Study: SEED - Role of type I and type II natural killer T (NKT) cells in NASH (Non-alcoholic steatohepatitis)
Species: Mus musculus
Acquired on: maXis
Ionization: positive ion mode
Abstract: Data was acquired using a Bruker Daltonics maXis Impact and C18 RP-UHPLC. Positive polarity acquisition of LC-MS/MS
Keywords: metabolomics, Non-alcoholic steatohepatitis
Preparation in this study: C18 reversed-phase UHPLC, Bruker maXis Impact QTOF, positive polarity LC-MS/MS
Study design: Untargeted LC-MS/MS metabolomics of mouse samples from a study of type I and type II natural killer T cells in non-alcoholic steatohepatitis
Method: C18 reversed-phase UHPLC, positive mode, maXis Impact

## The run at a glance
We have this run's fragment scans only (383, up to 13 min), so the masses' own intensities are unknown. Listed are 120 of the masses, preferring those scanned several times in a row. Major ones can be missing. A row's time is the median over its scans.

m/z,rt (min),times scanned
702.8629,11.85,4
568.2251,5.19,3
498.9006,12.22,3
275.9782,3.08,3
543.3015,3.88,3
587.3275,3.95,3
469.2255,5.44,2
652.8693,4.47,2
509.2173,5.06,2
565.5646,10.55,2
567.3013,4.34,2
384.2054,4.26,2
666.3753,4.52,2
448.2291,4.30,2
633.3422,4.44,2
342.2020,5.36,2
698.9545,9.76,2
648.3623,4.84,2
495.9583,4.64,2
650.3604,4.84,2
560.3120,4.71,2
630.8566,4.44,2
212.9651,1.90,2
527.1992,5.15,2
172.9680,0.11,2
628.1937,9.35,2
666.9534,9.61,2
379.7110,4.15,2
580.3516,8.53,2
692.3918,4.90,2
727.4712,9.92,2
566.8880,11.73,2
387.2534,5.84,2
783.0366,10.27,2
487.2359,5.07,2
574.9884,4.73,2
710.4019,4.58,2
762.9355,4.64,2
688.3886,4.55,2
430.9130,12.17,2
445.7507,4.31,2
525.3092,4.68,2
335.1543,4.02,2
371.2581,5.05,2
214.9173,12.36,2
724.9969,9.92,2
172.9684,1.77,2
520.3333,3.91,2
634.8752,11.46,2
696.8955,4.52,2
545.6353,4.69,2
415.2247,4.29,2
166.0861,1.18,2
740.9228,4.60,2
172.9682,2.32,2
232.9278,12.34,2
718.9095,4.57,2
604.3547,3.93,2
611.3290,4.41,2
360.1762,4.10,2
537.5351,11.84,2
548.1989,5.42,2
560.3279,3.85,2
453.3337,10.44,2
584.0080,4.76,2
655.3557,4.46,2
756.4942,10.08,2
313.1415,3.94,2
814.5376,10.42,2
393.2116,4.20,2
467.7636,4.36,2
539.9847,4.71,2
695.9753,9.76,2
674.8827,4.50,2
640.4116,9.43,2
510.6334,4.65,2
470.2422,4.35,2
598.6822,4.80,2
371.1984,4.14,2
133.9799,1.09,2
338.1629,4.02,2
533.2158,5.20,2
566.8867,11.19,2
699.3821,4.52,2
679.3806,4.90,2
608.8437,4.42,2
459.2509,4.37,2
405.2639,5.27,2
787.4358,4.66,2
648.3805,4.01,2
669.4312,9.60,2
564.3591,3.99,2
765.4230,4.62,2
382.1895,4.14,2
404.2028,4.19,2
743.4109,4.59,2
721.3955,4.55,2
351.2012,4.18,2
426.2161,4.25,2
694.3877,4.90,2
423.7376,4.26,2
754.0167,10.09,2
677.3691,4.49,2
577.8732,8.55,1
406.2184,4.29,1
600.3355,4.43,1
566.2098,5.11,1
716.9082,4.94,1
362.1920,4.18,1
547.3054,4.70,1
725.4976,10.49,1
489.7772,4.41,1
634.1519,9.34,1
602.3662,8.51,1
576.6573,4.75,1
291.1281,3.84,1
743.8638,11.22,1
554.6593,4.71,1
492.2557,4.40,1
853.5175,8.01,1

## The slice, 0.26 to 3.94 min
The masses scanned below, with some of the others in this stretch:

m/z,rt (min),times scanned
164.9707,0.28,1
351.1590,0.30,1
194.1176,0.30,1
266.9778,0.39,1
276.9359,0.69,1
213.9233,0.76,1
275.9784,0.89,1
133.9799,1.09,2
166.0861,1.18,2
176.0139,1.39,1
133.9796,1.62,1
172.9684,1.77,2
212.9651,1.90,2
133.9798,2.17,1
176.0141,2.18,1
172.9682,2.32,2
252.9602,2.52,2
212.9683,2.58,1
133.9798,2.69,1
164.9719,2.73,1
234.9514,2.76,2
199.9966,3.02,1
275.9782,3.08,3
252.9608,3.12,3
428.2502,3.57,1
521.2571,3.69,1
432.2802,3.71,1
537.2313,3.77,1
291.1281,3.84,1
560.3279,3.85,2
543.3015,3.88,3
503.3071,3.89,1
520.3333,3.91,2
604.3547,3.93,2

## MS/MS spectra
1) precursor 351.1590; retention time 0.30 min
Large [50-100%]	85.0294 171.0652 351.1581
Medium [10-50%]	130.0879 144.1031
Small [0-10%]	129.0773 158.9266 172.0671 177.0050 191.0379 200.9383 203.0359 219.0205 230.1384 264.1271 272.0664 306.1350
Tentative composition C14H27N2O6S+.
Ranked candidates for C14H26N2O6S [M+H]+:
- CC(CC(=O)OC(CC(=O)[O-])C[N+](C)(C)C)SCC(N)C(=O)O (in silico), p=0.12
- something else, p=0.88
Fragment ions:
- m/z 351.1581 C14H27N2O6S+ precursor
- m/z 264.1271 C11H22NO4S+ (loss of C3H5NO2)
- m/z 230.1384 C11H20NO4+ (loss of C3H7NO2S)
- m/z 191.0379 C7H11O4S+ (loss of C7H16N2O2)
- m/z 171.0652 C8H11O4+ (loss of C6H16N2O2S)
- m/z 144.1031 C7H14NO2+
- m/z 85.0294 C4H5O2+

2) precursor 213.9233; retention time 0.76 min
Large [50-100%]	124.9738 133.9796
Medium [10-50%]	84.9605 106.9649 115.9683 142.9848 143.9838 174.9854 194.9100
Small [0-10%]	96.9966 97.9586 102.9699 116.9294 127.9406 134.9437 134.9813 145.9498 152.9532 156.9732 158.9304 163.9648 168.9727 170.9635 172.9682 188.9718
Reads as inorganic or metal-containing ion.

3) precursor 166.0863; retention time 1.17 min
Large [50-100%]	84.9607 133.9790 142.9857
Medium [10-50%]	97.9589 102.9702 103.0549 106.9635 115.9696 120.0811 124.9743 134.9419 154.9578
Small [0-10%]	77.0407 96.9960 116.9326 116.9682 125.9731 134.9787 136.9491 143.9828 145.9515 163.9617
The ion is C9H12NO2+. Much of the strong signal is not assigned to this ion.

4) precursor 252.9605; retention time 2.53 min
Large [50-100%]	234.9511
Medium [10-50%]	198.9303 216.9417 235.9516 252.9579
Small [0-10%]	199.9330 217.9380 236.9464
Reads as inorganic or metal-containing ion.

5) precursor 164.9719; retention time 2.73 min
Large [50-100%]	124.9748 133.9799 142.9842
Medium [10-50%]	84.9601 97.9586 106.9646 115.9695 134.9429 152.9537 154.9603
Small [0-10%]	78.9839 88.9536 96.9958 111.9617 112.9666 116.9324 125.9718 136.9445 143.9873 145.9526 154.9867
Reads as inorganic or metal-containing ion.

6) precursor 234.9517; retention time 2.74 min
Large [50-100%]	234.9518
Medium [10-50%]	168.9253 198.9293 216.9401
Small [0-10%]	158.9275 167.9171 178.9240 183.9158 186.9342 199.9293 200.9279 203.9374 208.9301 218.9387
Reads as inorganic or metal-containing ion.

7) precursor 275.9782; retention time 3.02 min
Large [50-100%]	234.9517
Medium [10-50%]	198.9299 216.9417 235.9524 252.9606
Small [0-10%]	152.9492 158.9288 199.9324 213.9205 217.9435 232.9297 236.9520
Reads as inorganic or metal-containing ion.

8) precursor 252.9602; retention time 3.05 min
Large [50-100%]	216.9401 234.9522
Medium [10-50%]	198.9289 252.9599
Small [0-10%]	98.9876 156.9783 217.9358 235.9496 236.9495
Reads as inorganic or metal-containing ion.

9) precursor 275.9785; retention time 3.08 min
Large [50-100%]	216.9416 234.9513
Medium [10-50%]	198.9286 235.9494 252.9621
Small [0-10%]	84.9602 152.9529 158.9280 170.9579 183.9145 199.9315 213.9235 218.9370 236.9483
Reads as inorganic or metal-containing ion.

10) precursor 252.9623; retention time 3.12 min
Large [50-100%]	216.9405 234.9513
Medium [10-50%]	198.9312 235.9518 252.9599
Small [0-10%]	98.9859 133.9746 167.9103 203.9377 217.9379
Reads as inorganic or metal-containing ion.

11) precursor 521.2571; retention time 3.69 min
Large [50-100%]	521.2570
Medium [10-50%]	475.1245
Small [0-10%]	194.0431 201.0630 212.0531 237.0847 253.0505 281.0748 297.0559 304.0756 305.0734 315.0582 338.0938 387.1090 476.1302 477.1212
The ion is C22H42NaO12+. Another ion of the same compound would help confirm this.

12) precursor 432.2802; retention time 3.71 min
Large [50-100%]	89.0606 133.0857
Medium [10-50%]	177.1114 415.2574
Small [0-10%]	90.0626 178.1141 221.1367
Likely Nonaethylene glycol, OCCOCCOCCOCCOCCOCCOCCOCCOCCO (C18H38O10, [M+NH4]+).
Ranked candidates for C18H38O10 [M+NH4]+:
- Nonaethylene glycol, OCCOCCOCCOCCOCCOCCOCCOCCOCCO, p=0.87
- something else, p=0.13
Fragment ions:
- m/z 89.0606 C4H9O2+ (*CCOCCO)

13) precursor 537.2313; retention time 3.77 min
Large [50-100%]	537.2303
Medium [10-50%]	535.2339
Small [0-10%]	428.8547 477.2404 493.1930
The ion is C22H42KO12+. Another ion of the same compound would help confirm this.

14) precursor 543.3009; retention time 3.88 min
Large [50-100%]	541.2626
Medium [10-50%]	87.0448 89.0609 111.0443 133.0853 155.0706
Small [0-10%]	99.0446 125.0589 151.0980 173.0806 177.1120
Tentative composition C24H47O13+.

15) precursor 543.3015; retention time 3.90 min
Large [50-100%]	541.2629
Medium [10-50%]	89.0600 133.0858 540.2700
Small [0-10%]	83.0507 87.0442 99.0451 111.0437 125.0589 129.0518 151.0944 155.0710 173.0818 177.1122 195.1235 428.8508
Tentative composition C24H47O13+. Much of the strong signal is not assigned to this ion.

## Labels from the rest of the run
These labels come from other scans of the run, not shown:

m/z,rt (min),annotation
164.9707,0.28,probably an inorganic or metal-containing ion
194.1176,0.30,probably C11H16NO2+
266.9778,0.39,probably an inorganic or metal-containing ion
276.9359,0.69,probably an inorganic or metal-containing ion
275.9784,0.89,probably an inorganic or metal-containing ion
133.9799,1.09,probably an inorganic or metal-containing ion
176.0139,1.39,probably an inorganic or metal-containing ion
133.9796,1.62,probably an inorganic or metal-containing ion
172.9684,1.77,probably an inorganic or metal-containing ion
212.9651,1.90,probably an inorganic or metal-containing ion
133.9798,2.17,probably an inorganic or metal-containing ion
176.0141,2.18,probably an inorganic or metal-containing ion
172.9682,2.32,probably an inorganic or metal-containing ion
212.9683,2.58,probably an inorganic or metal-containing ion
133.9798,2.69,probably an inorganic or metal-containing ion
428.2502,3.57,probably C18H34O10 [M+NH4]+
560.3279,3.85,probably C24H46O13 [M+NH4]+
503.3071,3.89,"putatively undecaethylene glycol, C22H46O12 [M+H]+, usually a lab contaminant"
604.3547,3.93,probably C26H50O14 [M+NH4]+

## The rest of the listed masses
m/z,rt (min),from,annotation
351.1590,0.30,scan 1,tentatively C14H27N2O6S+
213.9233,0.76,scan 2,probably an inorganic or metal-containing ion
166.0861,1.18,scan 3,probably C9H12NO2+ (the spectrum may be mixed)
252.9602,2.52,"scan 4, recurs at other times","probably an inorganic or metal-containing ion (perhaps background, or a peak's tail)"
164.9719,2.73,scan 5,probably an inorganic or metal-containing ion
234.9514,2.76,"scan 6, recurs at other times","probably an inorganic or metal-containing ion (perhaps background, or a peak's tail)"
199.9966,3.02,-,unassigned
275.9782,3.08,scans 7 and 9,probably an inorganic or metal-containing ion
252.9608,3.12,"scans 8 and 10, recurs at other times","probably an inorganic or metal-containing ion (perhaps background, or a peak's tail)"
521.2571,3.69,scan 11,probably C22H42NaO12+
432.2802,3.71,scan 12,"likely Nonaethylene glycol, C18H38O10 [M+NH4]+, usually a lab contaminant"
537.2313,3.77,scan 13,probably C22H42KO12+
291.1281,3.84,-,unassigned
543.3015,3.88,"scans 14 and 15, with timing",probably [M+H]+ of the molecule that gives 560.3279 (C24H46O13)
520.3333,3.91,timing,"probably [M+NH4]+ of the molecule that gives 503.3071 (putatively undecaethylene glycol), usually a lab contaminant"

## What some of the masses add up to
- At 3.85 min, 2 masses probably come from one molecule, C24H46O13: 560.3279 [M+NH4]+ and 543.3015 [M+H]+.
- At 3.89 min, 2 masses probably come from one molecule, putatively undecaethylene glycol (C22H46O12), usually a lab contaminant: 503.3071 [M+H]+ and 520.3333 [M+NH4]+.